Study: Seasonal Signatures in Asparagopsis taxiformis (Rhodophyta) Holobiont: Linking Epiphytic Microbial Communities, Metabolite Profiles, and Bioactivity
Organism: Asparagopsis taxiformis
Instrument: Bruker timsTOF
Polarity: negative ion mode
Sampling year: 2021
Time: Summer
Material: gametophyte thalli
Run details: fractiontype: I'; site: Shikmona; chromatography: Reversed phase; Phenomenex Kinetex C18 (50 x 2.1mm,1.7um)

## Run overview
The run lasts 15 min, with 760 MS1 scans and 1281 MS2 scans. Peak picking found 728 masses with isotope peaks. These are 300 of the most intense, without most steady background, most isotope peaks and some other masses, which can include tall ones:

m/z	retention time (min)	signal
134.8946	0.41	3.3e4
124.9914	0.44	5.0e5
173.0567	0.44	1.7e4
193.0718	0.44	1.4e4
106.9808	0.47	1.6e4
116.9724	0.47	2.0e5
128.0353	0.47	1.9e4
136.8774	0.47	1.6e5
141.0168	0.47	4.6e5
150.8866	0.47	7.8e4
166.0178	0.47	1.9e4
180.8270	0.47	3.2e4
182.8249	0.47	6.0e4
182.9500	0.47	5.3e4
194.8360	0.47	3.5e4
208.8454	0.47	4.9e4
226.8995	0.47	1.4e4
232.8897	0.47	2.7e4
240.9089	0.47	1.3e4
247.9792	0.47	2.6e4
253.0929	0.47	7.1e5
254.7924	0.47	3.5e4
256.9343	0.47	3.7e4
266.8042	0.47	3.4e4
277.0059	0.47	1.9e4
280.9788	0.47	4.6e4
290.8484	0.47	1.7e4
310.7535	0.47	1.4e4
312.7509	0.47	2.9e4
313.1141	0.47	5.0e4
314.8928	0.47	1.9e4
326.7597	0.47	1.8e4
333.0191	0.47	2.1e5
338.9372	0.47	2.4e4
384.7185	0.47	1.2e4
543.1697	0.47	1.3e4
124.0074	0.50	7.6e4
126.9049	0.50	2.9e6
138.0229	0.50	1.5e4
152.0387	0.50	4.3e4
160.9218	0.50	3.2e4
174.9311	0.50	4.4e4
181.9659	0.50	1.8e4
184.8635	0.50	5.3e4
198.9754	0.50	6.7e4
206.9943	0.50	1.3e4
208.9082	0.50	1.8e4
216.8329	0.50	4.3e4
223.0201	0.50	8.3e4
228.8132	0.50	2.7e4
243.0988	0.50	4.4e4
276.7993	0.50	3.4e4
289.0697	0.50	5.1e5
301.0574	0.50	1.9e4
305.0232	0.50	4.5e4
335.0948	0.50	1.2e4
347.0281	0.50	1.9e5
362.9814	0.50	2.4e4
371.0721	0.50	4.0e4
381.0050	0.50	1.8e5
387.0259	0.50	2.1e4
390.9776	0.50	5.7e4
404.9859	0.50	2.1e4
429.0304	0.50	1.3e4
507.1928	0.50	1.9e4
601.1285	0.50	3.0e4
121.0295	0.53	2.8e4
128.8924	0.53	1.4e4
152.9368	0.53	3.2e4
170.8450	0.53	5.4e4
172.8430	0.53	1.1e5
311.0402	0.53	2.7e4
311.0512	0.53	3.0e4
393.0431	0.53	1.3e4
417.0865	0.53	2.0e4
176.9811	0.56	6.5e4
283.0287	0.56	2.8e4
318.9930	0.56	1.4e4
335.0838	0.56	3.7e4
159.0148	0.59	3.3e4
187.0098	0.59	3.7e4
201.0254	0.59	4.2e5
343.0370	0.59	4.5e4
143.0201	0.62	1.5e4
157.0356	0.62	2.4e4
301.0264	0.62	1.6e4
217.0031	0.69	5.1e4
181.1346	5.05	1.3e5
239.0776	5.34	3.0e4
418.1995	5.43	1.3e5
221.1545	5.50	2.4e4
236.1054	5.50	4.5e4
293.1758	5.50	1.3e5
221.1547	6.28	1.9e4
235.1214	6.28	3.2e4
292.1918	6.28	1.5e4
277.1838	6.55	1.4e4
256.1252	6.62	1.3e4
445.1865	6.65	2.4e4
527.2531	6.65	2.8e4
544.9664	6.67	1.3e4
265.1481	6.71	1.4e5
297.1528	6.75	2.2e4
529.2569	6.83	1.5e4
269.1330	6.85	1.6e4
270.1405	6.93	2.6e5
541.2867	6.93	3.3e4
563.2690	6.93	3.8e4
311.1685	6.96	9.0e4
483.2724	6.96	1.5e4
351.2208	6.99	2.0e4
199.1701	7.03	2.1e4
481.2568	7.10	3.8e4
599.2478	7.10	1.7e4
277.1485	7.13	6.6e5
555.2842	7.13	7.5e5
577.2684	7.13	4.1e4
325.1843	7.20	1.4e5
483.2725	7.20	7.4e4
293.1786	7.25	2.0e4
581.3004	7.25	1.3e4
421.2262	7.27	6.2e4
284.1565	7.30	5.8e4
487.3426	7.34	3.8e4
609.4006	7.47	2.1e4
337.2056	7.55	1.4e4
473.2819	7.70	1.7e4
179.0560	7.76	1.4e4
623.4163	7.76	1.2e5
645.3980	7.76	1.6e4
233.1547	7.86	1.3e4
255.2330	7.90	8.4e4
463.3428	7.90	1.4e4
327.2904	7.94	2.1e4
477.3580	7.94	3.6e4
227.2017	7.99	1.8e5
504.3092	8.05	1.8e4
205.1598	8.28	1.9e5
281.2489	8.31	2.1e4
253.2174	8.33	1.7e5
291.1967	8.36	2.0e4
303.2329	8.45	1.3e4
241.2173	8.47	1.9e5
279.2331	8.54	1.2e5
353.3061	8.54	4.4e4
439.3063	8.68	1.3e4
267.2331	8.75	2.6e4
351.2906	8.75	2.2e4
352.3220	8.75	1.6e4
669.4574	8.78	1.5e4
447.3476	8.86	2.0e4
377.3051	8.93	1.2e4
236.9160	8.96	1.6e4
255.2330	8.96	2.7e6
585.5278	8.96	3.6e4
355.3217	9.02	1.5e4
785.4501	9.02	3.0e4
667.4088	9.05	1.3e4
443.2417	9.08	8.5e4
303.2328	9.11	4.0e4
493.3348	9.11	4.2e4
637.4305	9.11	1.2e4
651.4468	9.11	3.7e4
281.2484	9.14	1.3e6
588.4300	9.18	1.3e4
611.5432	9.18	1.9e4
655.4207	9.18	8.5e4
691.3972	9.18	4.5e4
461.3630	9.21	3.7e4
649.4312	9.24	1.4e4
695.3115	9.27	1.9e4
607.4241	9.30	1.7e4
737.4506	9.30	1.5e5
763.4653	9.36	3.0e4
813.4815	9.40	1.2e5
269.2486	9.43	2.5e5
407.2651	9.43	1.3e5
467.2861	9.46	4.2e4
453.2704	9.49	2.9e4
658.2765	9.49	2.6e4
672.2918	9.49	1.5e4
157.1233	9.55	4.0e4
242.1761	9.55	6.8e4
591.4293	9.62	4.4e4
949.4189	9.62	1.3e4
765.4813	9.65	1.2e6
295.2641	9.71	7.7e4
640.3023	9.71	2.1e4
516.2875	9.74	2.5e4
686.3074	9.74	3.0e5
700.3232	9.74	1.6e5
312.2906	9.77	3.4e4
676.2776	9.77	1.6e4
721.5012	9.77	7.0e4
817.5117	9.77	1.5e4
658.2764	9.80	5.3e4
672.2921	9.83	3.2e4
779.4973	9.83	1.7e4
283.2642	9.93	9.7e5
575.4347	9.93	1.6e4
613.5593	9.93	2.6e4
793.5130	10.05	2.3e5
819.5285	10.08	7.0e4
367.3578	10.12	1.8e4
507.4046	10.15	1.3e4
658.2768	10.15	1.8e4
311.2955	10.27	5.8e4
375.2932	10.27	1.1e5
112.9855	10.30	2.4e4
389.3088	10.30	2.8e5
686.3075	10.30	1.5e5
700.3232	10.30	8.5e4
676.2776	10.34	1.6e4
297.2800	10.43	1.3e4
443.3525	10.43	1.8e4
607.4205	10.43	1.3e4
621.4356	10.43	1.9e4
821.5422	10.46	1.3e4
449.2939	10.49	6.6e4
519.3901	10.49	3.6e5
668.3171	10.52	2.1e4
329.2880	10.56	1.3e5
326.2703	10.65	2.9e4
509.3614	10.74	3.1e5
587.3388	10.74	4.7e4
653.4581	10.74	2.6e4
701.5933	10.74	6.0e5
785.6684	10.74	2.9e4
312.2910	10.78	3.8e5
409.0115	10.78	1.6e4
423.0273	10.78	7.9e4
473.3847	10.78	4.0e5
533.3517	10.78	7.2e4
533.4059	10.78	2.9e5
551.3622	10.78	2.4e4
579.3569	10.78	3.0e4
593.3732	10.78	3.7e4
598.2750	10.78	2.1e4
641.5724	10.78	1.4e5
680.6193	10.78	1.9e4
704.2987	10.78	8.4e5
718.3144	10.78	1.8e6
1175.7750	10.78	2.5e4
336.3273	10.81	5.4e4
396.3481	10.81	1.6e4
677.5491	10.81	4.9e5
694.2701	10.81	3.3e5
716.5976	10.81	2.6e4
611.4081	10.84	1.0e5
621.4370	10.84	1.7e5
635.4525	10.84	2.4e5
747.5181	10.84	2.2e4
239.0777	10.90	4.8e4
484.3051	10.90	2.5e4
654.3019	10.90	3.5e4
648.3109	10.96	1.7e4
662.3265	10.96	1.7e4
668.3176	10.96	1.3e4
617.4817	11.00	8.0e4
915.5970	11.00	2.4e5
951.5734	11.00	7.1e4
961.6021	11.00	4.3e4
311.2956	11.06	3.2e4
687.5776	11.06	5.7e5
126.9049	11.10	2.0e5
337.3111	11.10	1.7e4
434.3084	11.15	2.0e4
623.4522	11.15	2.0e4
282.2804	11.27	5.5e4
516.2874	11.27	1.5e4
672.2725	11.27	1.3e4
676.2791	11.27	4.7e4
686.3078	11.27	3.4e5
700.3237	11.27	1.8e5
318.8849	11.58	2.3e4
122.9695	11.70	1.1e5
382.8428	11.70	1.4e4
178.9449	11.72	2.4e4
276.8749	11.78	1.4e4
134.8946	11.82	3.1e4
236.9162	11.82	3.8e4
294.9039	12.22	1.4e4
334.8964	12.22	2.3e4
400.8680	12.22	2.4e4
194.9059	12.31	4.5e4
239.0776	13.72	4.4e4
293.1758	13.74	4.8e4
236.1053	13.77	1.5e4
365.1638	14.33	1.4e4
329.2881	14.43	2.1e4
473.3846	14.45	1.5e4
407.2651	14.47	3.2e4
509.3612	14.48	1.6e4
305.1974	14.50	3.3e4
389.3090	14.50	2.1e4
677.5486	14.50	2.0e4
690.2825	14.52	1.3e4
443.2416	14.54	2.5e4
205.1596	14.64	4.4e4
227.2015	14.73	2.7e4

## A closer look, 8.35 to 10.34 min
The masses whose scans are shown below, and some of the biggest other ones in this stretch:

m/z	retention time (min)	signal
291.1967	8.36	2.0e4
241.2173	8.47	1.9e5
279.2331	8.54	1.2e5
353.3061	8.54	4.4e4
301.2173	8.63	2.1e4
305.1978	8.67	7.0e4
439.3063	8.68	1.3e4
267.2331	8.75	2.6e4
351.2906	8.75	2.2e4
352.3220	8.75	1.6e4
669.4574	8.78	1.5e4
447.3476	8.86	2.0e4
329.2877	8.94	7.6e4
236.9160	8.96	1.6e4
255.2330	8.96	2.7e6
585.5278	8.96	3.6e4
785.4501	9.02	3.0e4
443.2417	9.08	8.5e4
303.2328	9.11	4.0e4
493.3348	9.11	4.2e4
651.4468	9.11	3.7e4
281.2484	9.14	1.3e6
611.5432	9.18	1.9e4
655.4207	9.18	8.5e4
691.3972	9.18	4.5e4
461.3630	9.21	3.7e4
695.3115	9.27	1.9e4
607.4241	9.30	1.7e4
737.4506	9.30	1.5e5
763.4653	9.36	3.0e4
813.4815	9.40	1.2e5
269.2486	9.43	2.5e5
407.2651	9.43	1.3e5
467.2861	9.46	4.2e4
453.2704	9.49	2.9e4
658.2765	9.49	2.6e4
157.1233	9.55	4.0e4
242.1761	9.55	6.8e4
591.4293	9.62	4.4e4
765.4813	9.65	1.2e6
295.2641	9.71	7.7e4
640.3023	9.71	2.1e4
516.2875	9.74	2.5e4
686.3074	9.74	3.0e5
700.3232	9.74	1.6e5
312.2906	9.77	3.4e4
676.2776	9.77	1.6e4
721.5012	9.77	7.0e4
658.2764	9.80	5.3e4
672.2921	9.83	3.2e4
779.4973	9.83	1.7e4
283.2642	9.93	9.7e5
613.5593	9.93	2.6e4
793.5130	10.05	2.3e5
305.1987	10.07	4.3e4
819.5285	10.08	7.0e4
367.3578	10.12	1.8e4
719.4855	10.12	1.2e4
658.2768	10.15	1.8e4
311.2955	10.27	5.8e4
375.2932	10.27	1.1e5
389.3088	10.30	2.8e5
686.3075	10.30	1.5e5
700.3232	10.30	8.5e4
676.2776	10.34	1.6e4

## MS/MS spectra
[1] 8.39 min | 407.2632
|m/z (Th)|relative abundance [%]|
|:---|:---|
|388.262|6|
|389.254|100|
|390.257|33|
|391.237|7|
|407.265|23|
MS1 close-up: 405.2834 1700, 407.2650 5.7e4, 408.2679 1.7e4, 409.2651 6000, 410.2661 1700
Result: Ion formula probably C24H39O3S-. This scan alone may not settle the call.

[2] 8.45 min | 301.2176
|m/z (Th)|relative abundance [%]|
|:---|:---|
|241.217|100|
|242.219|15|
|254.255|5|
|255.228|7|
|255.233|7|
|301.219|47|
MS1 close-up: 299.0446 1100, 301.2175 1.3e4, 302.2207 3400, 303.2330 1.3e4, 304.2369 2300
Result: Likely formula C20H30O2 ([M-H]-, ion C20H29O2-).

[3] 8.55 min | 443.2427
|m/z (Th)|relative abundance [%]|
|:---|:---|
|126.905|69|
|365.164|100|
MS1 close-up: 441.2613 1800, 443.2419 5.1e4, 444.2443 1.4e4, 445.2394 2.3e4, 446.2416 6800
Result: The ion is C26H35O6-. This scan alone may not settle the call. Some main peaks are unassigned, so the spectrum may be mixed.

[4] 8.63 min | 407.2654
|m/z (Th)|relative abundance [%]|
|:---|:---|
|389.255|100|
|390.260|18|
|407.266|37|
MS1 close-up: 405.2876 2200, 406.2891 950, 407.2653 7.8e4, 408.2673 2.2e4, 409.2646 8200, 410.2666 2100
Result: Ion formula probably C20H39O8-. This scan alone may not settle the call. (p = 0.79).
Peaks:
- m/z 389.255 C20H37O7- (H2O lost)
- m/z 407.266 C20H39O8- (precursor)

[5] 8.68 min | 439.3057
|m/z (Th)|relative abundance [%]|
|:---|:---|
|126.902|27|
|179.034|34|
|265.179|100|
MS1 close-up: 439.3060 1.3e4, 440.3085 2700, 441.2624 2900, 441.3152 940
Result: The ion is C25H43O6-. This scan alone may not settle the call.

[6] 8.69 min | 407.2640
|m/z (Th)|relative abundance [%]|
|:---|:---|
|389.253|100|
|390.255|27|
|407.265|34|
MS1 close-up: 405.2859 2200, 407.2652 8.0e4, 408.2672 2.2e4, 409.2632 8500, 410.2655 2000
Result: Ion formula probably C20H39O8-. This scan alone may not settle the call. (p = 0.79).
Peaks:
- m/z 389.253 C20H37O7- (H2O lost)
- m/z 407.265 C20H39O8- (precursor)

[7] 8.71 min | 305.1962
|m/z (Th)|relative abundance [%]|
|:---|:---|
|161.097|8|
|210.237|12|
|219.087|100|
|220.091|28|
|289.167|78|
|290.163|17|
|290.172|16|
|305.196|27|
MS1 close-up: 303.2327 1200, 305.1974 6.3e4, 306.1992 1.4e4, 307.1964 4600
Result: Ion formula probably C15H29O6-. This scan alone may not settle the call. (p = 0.79).
Peaks:
- m/z 161.097 C11H13O-
- m/z 219.087 C9H15O6- (C6H14 lost)
- m/z 289.167 C14H25O6- (CH4 lost)
- m/z 305.196 C15H29O6- (precursor)

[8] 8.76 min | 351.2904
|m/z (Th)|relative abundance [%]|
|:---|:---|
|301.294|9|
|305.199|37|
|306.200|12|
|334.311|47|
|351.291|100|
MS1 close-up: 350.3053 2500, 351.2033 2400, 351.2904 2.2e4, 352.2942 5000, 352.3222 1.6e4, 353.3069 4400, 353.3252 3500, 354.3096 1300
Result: Ion formula probably C22H39O3-. This scan alone may not settle the call.

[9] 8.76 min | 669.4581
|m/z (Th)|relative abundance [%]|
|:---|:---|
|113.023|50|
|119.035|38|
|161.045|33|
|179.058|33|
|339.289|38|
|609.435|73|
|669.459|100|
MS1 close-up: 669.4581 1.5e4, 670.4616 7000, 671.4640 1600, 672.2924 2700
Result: Likely formula C35H62O8 ([M+CH3COO]-, ion C37H65O10-). (p = 0.70).
Structure candidates for C35H62O8 [M+CH3COO]-, most likely first:
- CCC(CCC(C)C1CCC2C3CC(O)C4(O)CC(OC5OC(CO)C(O)C(O)C5O)CCC4(C)C3CCC12C)C(C)C, p=13%
- something else, p=87%
Peaks:
- m/z 119.035 C4H7O4-
- m/z 161.045 C6H9O5-
- m/z 609.435 C35H61O8- (C2H4O2 lost)
- m/z 669.459 C37H65O10- (precursor)

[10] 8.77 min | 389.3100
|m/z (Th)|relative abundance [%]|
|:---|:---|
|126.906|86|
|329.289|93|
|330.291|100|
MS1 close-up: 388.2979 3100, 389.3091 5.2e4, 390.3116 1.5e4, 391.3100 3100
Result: Ion formula probably C22H45O3S-. This ion alone may not settle the call. Some main peaks are unassigned, so the spectrum may be mixed.

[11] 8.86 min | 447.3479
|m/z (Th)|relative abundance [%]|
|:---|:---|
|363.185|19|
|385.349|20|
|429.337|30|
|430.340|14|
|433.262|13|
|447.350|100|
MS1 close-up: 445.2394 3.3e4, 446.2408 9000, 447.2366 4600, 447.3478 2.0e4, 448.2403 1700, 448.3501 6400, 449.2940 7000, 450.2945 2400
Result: Likely formula C28H48O4 ([M-H]-, ion C28H47O4-). (p = 0.72).
Peaks:
- m/z 385.349 C27H45O- (CH2O3 lost)
- m/z 429.337 C28H45O3- (H2O lost)
- m/z 447.350 C28H47O4- (precursor)

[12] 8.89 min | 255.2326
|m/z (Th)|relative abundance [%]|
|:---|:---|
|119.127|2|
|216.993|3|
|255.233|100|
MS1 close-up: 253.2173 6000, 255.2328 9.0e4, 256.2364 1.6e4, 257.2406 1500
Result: The ion is C16H31O2-. This scan alone may not settle the call.

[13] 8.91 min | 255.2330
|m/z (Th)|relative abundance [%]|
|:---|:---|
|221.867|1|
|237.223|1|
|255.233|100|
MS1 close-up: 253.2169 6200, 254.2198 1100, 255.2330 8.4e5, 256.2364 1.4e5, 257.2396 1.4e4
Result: The ion is C16H31O2-. This scan alone may not settle the call. (p = 0.96).
Peaks:
- m/z 237.223 C16H29O- (H2O lost)
- m/z 255.233 C16H31O2- (precursor)

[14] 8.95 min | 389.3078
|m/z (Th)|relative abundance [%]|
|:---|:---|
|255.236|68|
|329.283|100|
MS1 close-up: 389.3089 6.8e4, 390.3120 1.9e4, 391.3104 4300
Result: The ion is C25H41O3-. This scan alone may not settle the call.

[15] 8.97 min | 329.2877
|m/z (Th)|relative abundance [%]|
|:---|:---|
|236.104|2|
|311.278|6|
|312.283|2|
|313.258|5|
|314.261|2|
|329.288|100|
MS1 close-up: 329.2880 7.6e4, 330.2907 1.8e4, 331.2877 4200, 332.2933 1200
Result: Ion formula probably C20H41OS-. This scan alone may not settle the call. (p = 0.79).
Peaks:
- m/z 311.278 C20H39S- (H2O lost)
- m/z 313.258 C19H37OS- (CH4 lost)
- m/z 329.288 C20H41OS- (precursor)

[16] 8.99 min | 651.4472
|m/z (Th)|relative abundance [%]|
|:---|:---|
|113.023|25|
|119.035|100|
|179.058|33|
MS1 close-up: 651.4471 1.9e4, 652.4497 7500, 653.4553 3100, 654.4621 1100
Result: Ion formula probably C37H63O9-. This scan alone may not settle the call. (p = 0.74).
Peaks:
- m/z 119.035 C4H7O4-

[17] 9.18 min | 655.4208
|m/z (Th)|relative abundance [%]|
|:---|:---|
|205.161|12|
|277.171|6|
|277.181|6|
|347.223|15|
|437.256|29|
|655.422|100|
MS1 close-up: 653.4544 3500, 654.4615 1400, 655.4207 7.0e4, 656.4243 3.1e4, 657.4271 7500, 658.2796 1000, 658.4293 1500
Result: [M-H]- of C39H60O8; a weak lead is CC(C)(C)c1cc(CCC(=O)OCC(CO)(CO)COC(=O)CCc2cc(C(C)(C)C)c(O)c(C(C)(C)C)c2)cc(C(C)(C)C)c1O or something close to it. (p = 0.52).
Structure candidates for C39H60O8 [M-H]-, most likely first:
- CC(C)(C)c1cc(CCC(=O)OCC(CO)(CO)COC(=O)CCc2cc(C(C)(C)C)c(O)c(C(C)(C)C)c2)cc(C(C)(C)C)c1O, p=45%
- CC(C)(C)c1cc(CCC(=O)OCOCCCOCOC(=O)CCc2cc(C(C)(C)C)c(O)c(C(C)(C)C)c2)cc(C(C)(C)C)c1O, p=7%
- CC(C)(C)c1cc(CCC(=O)OCC(C)(COC(=O)CCc2cc(C(C)(C)C)c(O)c(C(C)(C)C)c2)C(O)O)cc(C(C)(C)C)c1O, p=3%
- something else, p=45%
Peaks:
- m/z 277.181 C17H25O3-
- m/z 347.223 C21H31O4-
- m/z 437.256 C24H37O7-
- m/z 655.422 C39H59O8- (precursor)

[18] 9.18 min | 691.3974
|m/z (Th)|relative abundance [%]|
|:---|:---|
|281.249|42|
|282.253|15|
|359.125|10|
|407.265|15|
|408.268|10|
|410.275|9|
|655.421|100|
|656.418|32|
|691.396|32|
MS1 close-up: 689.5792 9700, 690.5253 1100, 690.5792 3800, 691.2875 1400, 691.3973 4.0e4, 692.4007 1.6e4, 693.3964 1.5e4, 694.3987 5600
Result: Appears at about the same time as scan 17, and together they fit one molecule, C39H60O8, as [M-H]- there and [M+Cl]- here. The ion is then C39H60ClO8-.
Peaks:
- m/z 281.249 C18H33O2-
- m/z 407.265 C20H39O8-
- m/z 408.268 C27H36O3-•
- m/z 655.421 C39H59O8- (HCl lost)
- m/z 691.396 C39H60ClO8- (precursor)

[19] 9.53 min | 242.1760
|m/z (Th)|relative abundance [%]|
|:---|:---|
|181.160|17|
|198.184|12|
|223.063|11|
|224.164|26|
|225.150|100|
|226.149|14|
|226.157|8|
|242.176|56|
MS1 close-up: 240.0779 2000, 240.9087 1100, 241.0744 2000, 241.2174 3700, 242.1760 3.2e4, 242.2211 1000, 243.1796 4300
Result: Likely formula C13H25NO3 ([M-H]-, ion C13H24NO3-). (p = 0.97). Likely class: Fatty Acyls.
Structure candidates for C13H25NO3 [M-H]-, most likely first:
- 13-amino-13-oxotridecanoic acid, NC(=O)CCCCCCCCCCCC(=O)O (in silico), p=18%
- something else, p=82%
Peaks:
- m/z 181.160 C12H21O- (CH3NO2 lost)
- m/z 225.150 C13H21O3- (NH3 lost)
- m/z 242.176 C13H24NO3- (precursor)

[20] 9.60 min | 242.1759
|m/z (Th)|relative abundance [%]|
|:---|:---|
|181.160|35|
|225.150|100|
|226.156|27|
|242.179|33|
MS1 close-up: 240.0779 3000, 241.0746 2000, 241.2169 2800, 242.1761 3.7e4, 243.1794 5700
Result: Likely formula C13H25NO3 ([M-H]-, ion C13H24NO3-). (p = 0.97). Likely class: Fatty Acyls.
Structure candidates for C13H25NO3 [M-H]-, most likely first:
- 13-amino-13-oxotridecanoic acid, NC(=O)CCCCCCCCCCCC(=O)O (in silico), p=17%
- something else, p=83%
Peaks:
- m/z 181.160 C12H21O- (CH3NO2 lost)
- m/z 225.150 C13H21O3- (NH3 lost)

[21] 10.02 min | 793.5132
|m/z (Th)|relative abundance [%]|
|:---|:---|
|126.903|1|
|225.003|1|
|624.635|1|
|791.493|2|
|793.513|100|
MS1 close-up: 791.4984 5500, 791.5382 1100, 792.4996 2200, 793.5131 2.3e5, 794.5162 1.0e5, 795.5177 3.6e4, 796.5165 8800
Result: Ion formula probably C41H77O12S-. This scan alone may not settle the call.

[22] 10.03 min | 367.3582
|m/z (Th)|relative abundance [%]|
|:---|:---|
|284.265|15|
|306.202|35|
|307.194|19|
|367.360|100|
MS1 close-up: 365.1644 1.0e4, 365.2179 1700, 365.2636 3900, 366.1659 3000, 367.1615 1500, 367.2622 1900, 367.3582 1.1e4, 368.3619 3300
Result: Likely formula C24H48O2 ([M-H]-, ion C24H47O2-).

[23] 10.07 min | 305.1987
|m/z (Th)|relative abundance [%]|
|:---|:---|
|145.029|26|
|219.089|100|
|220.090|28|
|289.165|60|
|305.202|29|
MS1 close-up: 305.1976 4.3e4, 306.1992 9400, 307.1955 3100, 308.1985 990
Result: Ion formula probably C15H29O6-. This scan alone may not settle the call.

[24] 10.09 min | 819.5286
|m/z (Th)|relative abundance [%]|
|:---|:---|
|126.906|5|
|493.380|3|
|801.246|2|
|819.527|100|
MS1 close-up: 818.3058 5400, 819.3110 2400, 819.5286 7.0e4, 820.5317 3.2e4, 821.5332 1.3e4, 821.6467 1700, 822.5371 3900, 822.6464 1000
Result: Ion formula probably C43H79O12S-. This scan alone may not settle the call.

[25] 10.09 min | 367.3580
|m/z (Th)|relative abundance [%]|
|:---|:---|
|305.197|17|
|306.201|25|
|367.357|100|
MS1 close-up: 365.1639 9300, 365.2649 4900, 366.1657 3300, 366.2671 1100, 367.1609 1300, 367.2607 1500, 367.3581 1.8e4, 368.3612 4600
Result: The ion is C24H47O2-.

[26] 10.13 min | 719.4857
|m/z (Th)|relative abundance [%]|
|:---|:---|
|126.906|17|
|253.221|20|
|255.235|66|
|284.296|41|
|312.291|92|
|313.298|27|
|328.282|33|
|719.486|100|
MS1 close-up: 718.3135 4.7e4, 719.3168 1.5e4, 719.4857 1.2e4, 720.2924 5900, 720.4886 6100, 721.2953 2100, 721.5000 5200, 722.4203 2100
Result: The ion is C38H72O10P-. This scan alone may not settle the call. Some main peaks are unassigned, so the spectrum may be mixed. The spectrum may be mixed.

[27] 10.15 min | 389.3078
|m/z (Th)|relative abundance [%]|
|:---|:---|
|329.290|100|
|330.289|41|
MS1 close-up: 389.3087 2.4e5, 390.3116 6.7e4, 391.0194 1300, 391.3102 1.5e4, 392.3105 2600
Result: Ion formula probably C25H41O3-. This scan alone may not settle the call. Some main peaks are unassigned, so the spectrum may be mixed.

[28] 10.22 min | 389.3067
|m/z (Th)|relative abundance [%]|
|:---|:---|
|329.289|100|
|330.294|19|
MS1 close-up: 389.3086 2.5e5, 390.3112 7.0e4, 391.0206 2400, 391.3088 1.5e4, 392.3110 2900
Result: The ion is C25H41O3-. This scan alone may not settle the call. Some main peaks are unassigned, so the spectrum may be mixed.

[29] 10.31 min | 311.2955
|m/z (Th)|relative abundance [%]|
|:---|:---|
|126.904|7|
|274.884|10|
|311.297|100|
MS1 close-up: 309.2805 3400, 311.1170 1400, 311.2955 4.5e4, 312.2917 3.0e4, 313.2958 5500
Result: The ion is C20H39O2-. This scan alone may not settle the call.

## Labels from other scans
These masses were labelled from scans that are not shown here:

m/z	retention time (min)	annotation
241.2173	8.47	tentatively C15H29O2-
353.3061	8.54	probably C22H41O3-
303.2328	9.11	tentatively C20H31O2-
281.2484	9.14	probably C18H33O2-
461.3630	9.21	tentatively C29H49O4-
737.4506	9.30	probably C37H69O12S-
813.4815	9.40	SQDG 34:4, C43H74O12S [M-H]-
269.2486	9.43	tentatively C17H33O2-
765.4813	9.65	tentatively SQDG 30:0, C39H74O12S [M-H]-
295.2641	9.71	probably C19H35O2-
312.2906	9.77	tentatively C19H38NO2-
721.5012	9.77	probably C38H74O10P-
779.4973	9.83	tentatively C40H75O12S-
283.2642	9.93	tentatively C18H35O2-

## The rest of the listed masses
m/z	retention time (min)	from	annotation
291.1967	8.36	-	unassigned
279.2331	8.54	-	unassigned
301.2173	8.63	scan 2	probably C20H30O2 [M-H]-
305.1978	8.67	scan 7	tentatively C15H29O6-
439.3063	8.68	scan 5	probably C25H43O6-
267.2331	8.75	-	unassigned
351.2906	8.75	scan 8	tentatively C22H39O3-
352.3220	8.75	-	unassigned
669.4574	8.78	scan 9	probably C35H62O8 [M+CH3COO]-
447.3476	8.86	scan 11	probably C28H48O4 [M-H]-
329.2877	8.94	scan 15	tentatively C20H41OS-
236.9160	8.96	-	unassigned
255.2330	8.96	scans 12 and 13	probably C16H31O2-
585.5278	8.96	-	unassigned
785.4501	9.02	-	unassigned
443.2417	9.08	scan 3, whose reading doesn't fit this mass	unassigned
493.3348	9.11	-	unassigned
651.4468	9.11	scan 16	tentatively C37H63O9-
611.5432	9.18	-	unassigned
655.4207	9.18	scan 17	tentatively CC(C)(C)c1cc(CCC(=O)OCC(CO)(CO)COC(=O)CCc2cc(C(C)(C)C)c(O)c(C(C)(C)C)c2)cc(C(C)(C)C)c1O or an isomer, C39H60O8 [M-H]-, usually a lab contaminant
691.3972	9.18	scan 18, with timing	probably [M+Cl]- of the molecule that gives 655.4207 (C39H60O8), usually a lab contaminant
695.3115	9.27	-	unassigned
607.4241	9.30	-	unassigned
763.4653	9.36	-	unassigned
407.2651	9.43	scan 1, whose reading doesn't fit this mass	unassigned
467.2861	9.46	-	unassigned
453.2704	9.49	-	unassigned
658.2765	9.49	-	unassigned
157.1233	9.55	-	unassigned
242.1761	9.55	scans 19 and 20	probably C13H25NO3 [M-H]-
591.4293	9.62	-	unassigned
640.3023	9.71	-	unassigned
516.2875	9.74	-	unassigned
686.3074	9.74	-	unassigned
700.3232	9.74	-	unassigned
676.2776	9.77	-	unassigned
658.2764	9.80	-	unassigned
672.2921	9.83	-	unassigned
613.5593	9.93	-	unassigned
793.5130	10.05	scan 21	tentatively C41H77O12S-
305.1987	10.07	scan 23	tentatively C15H29O6-
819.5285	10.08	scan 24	tentatively C43H79O12S-
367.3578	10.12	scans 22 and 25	probably C24H48O2 [M-H]-
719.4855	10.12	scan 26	probably C38H72O10P- (the spectrum may be mixed)
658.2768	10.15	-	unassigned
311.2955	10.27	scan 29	probably C20H39O2-
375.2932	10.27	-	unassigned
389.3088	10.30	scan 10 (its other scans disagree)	tentatively C22H45O3S- (the spectrum may be mixed)
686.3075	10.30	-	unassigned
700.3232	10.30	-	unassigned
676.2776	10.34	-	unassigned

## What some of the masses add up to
- At 9.18 min, 2 masses probably come from one molecule, tentatively CC(C)(C)c1cc(CCC(=O)OCC(CO)(CO)COC(=O)CCc2cc(C(C)(C)C)c(O)c(C(C)(C)C)c2)cc(C(C)(C)C)c1O or an isomer (C39H60O8), usually a lab contaminant: 655.4207 [M-H]- and 691.3972 [M+Cl]-.